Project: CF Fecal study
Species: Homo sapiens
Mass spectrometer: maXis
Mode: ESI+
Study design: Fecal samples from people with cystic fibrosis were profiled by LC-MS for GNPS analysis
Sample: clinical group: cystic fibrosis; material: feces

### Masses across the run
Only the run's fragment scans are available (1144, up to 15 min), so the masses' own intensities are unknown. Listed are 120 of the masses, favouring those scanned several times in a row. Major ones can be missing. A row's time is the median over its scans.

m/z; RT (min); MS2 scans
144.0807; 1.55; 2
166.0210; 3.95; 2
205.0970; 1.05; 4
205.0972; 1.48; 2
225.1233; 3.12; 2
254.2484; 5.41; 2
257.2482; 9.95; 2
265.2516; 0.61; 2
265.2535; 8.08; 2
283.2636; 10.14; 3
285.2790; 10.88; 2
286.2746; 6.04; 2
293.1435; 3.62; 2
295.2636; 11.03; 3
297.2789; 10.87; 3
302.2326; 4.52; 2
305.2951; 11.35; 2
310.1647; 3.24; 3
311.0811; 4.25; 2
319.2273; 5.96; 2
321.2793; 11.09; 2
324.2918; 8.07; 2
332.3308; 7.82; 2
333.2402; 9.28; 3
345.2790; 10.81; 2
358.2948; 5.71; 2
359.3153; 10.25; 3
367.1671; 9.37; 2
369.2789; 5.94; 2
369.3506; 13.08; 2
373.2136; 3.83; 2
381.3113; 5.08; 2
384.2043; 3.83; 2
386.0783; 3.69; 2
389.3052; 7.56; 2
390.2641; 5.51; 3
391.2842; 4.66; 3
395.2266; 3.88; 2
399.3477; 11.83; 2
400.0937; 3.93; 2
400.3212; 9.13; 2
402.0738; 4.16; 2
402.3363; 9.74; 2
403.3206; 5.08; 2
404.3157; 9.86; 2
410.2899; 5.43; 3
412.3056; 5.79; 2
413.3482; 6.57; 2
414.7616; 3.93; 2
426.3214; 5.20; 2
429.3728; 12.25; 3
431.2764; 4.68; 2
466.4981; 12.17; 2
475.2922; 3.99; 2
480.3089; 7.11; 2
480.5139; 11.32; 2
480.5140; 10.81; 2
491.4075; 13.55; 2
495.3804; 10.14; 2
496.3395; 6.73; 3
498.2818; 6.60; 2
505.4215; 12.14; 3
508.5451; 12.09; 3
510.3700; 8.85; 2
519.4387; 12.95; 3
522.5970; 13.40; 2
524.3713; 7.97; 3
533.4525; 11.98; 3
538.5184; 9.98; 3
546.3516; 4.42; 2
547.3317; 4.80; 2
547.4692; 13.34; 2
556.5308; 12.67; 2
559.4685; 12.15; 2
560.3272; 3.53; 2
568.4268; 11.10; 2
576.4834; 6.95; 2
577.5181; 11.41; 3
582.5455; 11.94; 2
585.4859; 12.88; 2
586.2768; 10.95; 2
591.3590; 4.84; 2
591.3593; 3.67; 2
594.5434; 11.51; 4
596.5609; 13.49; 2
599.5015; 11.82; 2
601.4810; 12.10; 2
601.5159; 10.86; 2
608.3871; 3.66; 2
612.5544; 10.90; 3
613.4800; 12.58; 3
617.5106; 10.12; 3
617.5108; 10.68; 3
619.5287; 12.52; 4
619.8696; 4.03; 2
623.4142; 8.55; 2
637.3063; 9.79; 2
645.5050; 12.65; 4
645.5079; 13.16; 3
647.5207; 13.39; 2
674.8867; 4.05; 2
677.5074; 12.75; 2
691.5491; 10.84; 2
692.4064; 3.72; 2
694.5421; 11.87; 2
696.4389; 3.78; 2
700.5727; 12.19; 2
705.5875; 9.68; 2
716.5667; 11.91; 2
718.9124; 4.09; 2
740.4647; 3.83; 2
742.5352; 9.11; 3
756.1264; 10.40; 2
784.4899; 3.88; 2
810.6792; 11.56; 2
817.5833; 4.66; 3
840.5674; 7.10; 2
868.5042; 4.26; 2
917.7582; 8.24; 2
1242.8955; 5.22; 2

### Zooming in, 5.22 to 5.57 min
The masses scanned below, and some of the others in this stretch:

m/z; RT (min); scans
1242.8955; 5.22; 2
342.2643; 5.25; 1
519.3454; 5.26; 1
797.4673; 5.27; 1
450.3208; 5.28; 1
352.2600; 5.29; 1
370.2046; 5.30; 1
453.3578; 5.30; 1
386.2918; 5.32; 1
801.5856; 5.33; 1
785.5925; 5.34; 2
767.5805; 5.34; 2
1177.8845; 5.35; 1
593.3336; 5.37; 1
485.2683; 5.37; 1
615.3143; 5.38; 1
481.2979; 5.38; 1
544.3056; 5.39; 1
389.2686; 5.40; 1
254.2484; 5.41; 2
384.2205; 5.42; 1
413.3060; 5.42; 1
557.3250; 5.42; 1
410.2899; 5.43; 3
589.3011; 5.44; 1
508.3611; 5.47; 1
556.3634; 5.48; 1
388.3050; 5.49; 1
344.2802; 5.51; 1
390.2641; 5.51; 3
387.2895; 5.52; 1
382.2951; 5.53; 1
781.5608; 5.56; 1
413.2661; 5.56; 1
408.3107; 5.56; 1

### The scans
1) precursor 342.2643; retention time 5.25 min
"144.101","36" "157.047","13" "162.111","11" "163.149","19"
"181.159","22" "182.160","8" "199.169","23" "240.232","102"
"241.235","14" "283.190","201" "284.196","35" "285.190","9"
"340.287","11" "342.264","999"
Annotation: Ion formula C19H36NO4+; adduct and structure open. Estimated probability 0.99. Likely class: Fatty Acyls.
Fragment ions: m/z 144.101 C7H14NO2+ | m/z 163.149 C12H19+ | m/z 181.159 C12H21O+ | m/z 199.169 C12H23O2+ | m/z 240.232 C15H30NO+ | m/z 283.190 C16H27O4+ (loss of C3H9N) | m/z 342.264 C19H36NO4+ precursor

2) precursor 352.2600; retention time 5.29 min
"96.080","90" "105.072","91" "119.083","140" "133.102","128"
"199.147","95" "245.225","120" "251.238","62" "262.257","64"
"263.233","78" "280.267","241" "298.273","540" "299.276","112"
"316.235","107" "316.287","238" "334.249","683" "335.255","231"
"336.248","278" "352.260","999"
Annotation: Best ion formula, uncertain: C19H34N3O3+.

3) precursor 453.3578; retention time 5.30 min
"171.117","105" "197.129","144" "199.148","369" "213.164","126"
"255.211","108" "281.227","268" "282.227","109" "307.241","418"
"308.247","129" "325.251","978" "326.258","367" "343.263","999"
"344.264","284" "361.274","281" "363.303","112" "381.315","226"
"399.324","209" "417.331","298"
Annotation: Best ion formula, uncertain: C27H49O5+. Much of the strong signal is not assigned to this ion.

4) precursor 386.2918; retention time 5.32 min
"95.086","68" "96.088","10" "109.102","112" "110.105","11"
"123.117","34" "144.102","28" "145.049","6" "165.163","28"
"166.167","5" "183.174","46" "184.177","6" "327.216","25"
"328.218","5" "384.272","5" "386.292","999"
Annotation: Ion C21H40NO5+, likely [M+H]+ of C21H39NO5; structure open. Estimated probability 0.83.
Fragment ions: m/z 95.086 C7H11+ | m/z 109.102 C8H13+ | m/z 123.117 C9H15+ | m/z 144.102 C7H14NO2+ | m/z 145.049 C6H9O4+ | m/z 165.163 C12H21+ | m/z 183.174 C12H23O+ | m/z 327.216 C18H31O5+ (loss of C3H9N) | m/z 386.292 C21H40NO5+ precursor

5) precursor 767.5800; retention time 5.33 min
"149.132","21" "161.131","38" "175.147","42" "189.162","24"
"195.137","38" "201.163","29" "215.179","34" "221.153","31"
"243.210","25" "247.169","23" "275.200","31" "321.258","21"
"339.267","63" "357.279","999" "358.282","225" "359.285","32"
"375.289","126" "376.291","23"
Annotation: Ion C48H79O7+, likely [M+H]+ of C48H78O7; structure open. Estimated probability 0.91.
Ranked candidates for C48H78O7 [M+H]+: CC(CCC(=O)OC1CCC2(C)C(C1)CC(O)C1C2CCC2(C)C(C(C)CCC(=O)O)CCC12)C1CCC2C3C(O)CC4CC(O)CCC4(C)C3CCC12C, p=0.12 | CC(CCC(=O)OC1CCC2(C)C(CCC3C2CC(O)C2(C)C(C(C)CCC(=O)O)CCC32)C1)C1CCC2C3CCC4CC(O)CCC4(C)C3CC(O)C12C, p=0.08 | CC(CCC(=O)O)C1CCC2C3C(O)CC4CC(OC(=O)CCC(C)C5CCC6C7CCC8CC(O)CCC8(C)C7CC(O)C56C)CCC4(C)C3CCC12C, p=0.03 | CC(CCC(=O)OC1CCC2(C)C(C1)CC(O)C1C2CCC2(C)C(C(C)CCC(=O)O)CCC12)C1CCC2C3CC(O)C4CC(O)CCC4(C)C3CCC12C, p=0.03 | CC(CCC(=O)OC1CC2CC(O)CCC2(C)C2CCC3(C)C(C(C)CCC(=O)O)CCC3C12)C1CCC2C3C(O)CC4CC(O)CCC4(C)C3CCC12C, p=0.03 | none of these, p=0.71
Fragment ions: m/z 175.147 C13H19+ | m/z 339.267 C24H35O+ | m/z 357.279 C24H37O2+ | m/z 375.289 C24H39O3+

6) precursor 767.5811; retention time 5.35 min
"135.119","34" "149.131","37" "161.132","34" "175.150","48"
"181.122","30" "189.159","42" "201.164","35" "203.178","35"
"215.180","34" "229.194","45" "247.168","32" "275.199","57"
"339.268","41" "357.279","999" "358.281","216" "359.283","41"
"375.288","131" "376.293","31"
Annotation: Ion C48H79O7+, likely [M+H]+ of C48H78O7; structure open. Estimated probability 0.89. Likely class: Steroids and steroid derivatives.
Ranked candidates for C48H78O7 [M+H]+: CC(CCC(=O)OC1CCC2(C)C(C1)CC(O)C1C2CCC2(C)C(C(C)CCC(=O)O)CCC12)C1CCC2C3C(O)CC4CC(O)CCC4(C)C3CCC12C, p=0.12 | CC(CCC(=O)OC1CCC2(C)C(CCC3C2CC(O)C2(C)C(C(C)CCC(=O)O)CCC32)C1)C1CCC2C3CCC4CC(O)CCC4(C)C3CC(O)C12C, p=0.08 | CC(CCC(=O)O)C1CCC2C3C(O)CC4CC(OC(=O)CCC(C)C5CCC6C7CCC8CC(O)CCC8(C)C7CC(O)C56C)CCC4(C)C3CCC12C, p=0.03 | CC(CCC(=O)OC1CCC2(C)C(C1)CC(O)C1C2CCC2(C)C(C(C)CCC(=O)O)CCC12)C1CCC2C3CC(O)C4CC(O)CCC4(C)C3CCC12C, p=0.03 | CC(CCC(=O)OC1CC2CC(O)CCC2(C)C2CCC3(C)C(C(C)CCC(=O)O)CCC3C12)C1CCC2C3C(O)CC4CC(O)CCC4(C)C3CCC12C, p=0.03 | none of these, p=0.71
Fragment ions: m/z 229.194 C17H25+ | m/z 275.199 C18H27O2+ | m/z 339.268 C24H35O+ | m/z 357.279 C24H37O2+ | m/z 375.288 C24H39O3+

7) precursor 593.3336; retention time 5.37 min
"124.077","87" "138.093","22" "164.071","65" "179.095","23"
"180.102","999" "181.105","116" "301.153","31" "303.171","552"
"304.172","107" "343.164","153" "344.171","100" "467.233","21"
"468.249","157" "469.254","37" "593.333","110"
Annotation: Tentatively Urobilinogen, CCC1=C(C)C(Cc2[nH]c(Cc3[nH]c(CC4NC(=O)C(C)=C4CC)c(C)c3CCC(=O)O)c(CCC(=O)O)c2C)NC1=O (C33H44N4O6, [M+H]+). Estimated probability 0.69. Likely class: Tetrapyrroles and derivatives.
Ranked candidates for C33H44N4O6 [M+H]+: Urobilinogen, CCC1=C(C)C(Cc2[nH]c(Cc3[nH]c(CC4NC(=O)C(C)=C4CC)c(C)c3CCC(=O)O)c(CCC(=O)O)c2C)NC1=O, p=0.69 | CCC1=C(C)C(Cc2[nH]c(Cc3[nH]c(CC4NC(=O)C(CC)=C4C)c(C)c3CCC(=O)O)c(CCC(=O)O)c2C)NC1=O, p=0.06 | none of these, p=0.25
Fragment ions: m/z 164.071 C9H10NO2+ | m/z 180.102 C10H14NO2+ | m/z 303.171 C17H23N2O3+ | m/z 343.164 C19H23N2O4+ | m/z 468.249 C26H34N3O5+ | m/z 593.333 C33H45N4O6+ precursor

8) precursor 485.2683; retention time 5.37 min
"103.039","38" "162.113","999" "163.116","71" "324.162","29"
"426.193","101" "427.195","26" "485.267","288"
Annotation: Tentative formulas, best first: C24H41N2O6S+ 0.09. Mass differences fit C3H9N to 426.193.

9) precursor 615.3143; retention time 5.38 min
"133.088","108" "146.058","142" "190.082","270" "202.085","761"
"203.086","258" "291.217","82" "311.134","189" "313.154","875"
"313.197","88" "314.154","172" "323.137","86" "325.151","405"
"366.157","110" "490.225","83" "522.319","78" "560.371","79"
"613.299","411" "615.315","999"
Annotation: Comes out with scan 7, and the two masses fit one molecule, C33H44N4O6, as [M+H]+ there and [M+Na]+ here. That would make the ion C33H44N4NaO6+.
Ranked candidates for C33H44N4O6 [M+Na]+: CCC1=C(C)C(Cc2[nH]c(Cc3[nH]c(CC4NC(=O)C(CC)=C4C)c(C)c3CCC(=O)O)c(CCC(=O)O)c2C)NC1=O, p=0.27 | Urobilinogen, CCC1=C(C)C(Cc2[nH]c(Cc3[nH]c(CC4NC(=O)C(C)=C4CC)c(C)c3CCC(=O)O)c(CCC(=O)O)c2C)NC1=O, p=0.26 | none of these, p=0.47
Fragment ions: m/z 146.058 C7H9NNaO+ | m/z 190.082 C6H12N3O4+ | m/z 366.157 C22H21N3NaO+ | m/z 490.225 C29H32NO6+ | m/z 522.319 C32H44NO5+ (loss of CN3NaO) | m/z 615.315 C33H44N4NaO6+ precursor

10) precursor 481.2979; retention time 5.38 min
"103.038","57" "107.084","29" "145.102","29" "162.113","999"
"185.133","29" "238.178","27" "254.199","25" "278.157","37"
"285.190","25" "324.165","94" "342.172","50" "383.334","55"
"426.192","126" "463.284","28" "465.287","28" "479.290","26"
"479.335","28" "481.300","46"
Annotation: Best ion formula, uncertain: C27H45O5S+. This spectrum alone may not be enough to confirm it. Much of the strong signal is not assigned to this ion.

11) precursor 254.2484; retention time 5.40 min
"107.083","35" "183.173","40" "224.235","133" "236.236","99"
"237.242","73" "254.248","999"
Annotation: Best ion formula, uncertain: C16H32NO+.

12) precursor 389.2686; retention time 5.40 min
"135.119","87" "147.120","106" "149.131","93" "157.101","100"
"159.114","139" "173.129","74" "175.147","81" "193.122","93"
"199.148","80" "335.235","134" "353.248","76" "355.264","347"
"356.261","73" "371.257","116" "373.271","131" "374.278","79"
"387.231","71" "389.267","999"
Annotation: Ion formula C24H37O4+; adduct and structure open. This scan alone may not settle the call.

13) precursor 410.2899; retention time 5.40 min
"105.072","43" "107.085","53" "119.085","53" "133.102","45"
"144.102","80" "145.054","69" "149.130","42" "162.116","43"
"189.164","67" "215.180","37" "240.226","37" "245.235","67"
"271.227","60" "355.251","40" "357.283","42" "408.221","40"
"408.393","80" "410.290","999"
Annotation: Best ion formula, uncertain: C23H40NO5+. Estimated probability 0.56.
Fragment ions: m/z 107.085 C8H11+ | m/z 119.085 C9H11+ | m/z 133.102 C10H13+ | m/z 144.102 C7H14NO2+ | m/z 189.164 C14H21+ | m/z 215.180 C16H23+ | m/z 271.227 C16H31O3+ | m/z 355.251 C23H33NO2+• | m/z 410.290 C23H40NO5+ precursor

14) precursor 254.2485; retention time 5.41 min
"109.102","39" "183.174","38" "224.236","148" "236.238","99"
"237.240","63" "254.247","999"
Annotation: Ion formula C16H32NO+; adduct and structure open. Estimated probability 1.00.
Fragment ions: m/z 109.102 C8H13+ | m/z 183.174 C12H23O+ (loss of C4H9N) | m/z 224.236 C15H30N+ (loss of CH2O) | m/z 236.238 C16H30N+ (loss of H2O) | m/z 254.247 C16H32NO+ precursor

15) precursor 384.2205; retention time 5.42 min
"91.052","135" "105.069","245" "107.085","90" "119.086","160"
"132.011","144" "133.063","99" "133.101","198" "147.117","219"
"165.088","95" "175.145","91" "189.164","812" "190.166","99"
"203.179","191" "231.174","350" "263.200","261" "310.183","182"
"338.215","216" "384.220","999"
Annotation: Best ion formula, uncertain: C20H34NO4S+. Estimated probability 0.78.
Fragment ions: m/z 105.069 C8H9+ | m/z 107.085 C8H11+ | m/z 119.086 C9H11+ | m/z 132.011 C4H6NO2S+ | m/z 133.101 C10H13+ | m/z 147.117 C11H15+ | m/z 189.164 C14H21+ | m/z 203.179 C15H23+ | m/z 231.174 C16H23O+ | m/z 263.200 C17H27O2+ | m/z 310.183 C17H28NO2S+ (loss of C3H6O2) | m/z 338.215 C19H32NO2S+ (loss of CH2O2) | m/z 384.220 C20H34NO4S+ precursor

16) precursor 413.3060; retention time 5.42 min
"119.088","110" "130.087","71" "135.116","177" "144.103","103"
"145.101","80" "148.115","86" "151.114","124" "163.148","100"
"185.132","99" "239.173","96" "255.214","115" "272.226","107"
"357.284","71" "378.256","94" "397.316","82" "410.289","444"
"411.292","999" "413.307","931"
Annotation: Best ion formula, uncertain: C23H42NO5+. The selected precursor is its M+1 isotope peak.

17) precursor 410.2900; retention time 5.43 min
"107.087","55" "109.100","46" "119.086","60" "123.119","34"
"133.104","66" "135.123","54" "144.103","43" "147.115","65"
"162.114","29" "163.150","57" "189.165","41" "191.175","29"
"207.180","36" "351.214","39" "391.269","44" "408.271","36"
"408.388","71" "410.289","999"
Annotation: Ion formula C23H40NO5+; adduct and structure open. This scan alone may not settle the call.

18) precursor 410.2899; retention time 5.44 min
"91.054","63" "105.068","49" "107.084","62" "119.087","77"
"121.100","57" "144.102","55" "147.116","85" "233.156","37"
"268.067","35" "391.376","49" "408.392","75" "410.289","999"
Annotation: Best ion formula, uncertain: C23H40NO5+. This scan alone may not settle the call.

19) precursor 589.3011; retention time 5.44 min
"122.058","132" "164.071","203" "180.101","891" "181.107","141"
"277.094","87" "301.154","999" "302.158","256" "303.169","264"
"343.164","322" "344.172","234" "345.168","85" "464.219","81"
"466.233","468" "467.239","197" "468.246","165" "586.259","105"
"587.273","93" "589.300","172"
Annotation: Ion C33H41N4O6+, likely [M+H]+ of C33H40N4O6; structure open. Estimated probability 0.96.
Ranked candidates for C33H40N4O6 [M+H]+: C=CC1=C(C)C(Cc2[nH]c(Cc3[nH]c(CC4NC(=O)C(C)=C4C=C)c(C)c3CCC(=O)O)c(CCC(=O)O)c2C)NC1=O, p=0.40 | C=CC1=C(C)C(Cc2[nH]c(Cc3[nH]c(CC4NC(=O)C(C=C)=C4C)c(C)c3CCC(=O)O)c(CCC(=O)O)c2C)NC1=O (in silico), p=0.03 | none of these, p=0.57
Fragment ions: m/z 164.071 C9H10NO2+ | m/z 180.101 C10H14NO2+ | m/z 277.094 C12H13N4O4+ | m/z 301.154 C17H21N2O3+ | m/z 303.169 C17H23N2O3+ | m/z 343.164 C19H23N2O4+ | m/z 344.172 C19H24N2O4+• | m/z 466.233 C26H32N3O5+ | m/z 467.239 C28H35O6+ | m/z 468.246 C26H34N3O5+ | m/z 589.300 C33H41N4O6+ precursor

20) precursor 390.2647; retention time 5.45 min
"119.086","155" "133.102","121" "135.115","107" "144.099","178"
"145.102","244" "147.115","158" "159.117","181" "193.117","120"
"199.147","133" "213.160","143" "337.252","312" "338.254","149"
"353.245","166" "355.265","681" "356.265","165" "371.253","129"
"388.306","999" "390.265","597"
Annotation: Best ion formula, uncertain: C23H36NO4+. This scan alone may not settle the call. Much of the strong signal is not assigned to this ion.

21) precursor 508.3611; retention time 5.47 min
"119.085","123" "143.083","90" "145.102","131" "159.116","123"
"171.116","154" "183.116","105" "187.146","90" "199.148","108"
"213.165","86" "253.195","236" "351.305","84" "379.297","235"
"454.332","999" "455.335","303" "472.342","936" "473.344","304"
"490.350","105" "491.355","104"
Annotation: Ion C29H50NO6+, likely [M+H]+ of C29H49NO6; structure open. Estimated probability 0.96. Likely class: Steroids and steroid derivatives.
Fragment ions: m/z 119.085 C9H11+ | m/z 145.102 C11H13+ | m/z 159.116 C12H15+ | m/z 171.116 C13H15+ | m/z 183.116 C14H15+ | m/z 199.148 C15H19+ | m/z 213.165 C16H21+ | m/z 253.195 C19H25+ | m/z 351.305 C26H39+ | m/z 379.297 C27H39O+ | m/z 454.332 C29H44NO3+ (loss of 3 H2O) | m/z 472.342 C29H46NO4+ (loss of 2 H2O) | m/z 490.350 C29H48NO5+ (loss of H2O)

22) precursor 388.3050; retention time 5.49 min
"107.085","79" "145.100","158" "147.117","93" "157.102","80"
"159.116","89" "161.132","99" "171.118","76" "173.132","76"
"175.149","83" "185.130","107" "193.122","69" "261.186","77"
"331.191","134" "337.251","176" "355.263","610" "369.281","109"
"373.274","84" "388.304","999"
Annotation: By mass alone: 161.132 C12H17+, 147.117 C11H15+, 107.085 C8H11+.

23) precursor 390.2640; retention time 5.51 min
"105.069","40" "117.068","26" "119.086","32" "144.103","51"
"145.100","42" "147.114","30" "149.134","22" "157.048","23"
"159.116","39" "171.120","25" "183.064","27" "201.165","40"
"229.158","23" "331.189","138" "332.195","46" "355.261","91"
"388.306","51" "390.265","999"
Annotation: Best ion formula, uncertain: C23H36NO4+.

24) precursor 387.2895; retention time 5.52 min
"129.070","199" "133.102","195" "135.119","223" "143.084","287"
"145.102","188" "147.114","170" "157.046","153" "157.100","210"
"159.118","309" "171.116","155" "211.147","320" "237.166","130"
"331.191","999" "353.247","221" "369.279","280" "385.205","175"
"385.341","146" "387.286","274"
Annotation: Ion formula C25H39O3+; adduct and structure open.

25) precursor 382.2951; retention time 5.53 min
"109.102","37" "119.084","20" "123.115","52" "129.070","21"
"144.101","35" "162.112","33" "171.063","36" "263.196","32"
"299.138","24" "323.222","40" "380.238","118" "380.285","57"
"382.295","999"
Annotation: Best ion formula, uncertain: C22H40NO4+.

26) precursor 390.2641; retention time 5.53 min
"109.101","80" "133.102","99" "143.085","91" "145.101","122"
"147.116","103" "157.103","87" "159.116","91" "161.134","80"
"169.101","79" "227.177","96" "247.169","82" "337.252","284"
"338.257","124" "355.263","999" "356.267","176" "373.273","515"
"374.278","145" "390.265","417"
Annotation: Best ion formula, uncertain: C23H36NO4+. This scan alone may not settle the call. Much of the strong signal is not assigned to this ion.

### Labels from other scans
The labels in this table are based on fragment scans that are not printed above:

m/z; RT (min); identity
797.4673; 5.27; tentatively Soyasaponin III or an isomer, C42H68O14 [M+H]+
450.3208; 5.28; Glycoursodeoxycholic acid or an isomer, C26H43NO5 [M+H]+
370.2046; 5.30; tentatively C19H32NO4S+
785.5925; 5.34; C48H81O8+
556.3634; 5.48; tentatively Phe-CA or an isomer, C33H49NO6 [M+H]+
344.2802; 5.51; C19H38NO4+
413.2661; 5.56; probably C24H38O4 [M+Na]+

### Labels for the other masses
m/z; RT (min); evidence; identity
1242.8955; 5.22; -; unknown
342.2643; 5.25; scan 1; C19H36NO4+
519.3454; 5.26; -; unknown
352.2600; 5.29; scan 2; tentatively C19H34N3O3+
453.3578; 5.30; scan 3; tentatively C27H49O5+ (the spectrum may be mixed)
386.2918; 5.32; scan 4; probably C21H39NO5 [M+H]+
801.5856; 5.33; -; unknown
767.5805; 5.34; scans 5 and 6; probably C48H78O7 [M+H]+
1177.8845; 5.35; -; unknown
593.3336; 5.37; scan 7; tentatively Urobilinogen, C33H44N4O6 [M+H]+
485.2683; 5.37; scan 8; unknown
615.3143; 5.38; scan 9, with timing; probably [M+Na]+ of the molecule that gives 593.3336 (tentatively Urobilinogen)
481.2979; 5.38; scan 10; tentatively C27H45O5S+ (the spectrum may be mixed)
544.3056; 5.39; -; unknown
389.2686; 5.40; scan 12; probably C24H37O4+
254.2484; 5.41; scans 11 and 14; tentatively C16H32NO+
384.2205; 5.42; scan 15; tentatively C20H34NO4S+
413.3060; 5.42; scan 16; perhaps an isotope peak of C23H42NO5+
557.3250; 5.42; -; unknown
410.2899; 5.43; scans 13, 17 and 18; tentatively C23H40NO5+
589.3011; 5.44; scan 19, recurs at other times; probably C33H40N4O6 [M+H]+ (perhaps background, or a peak's tail)
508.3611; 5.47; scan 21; probably C29H49NO6 [M+H]+
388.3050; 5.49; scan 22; unknown
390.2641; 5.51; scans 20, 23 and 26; tentatively C23H36NO4+ (the spectrum may be mixed)
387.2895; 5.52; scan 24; probably C25H39O3+
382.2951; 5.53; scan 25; tentatively C22H40NO4+
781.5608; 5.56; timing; probably [2M+H]+ of the molecule that gives 413.2661 (C24H38O4)
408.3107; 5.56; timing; probably [M+NH4]+ of the molecule that gives 413.2661 (C24H38O4)

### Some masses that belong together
- At 5.37 min, 2 masses probably come from one molecule, tentatively Urobilinogen (C33H44N4O6): 593.3336 [M+H]+ and 615.3143 [M+Na]+.
- At 5.56 min, 3 masses probably come from one molecule, C24H38O4: 413.2661 [M+Na]+, 408.3107 [M+NH4]+ and 781.5608 [2M+H]+.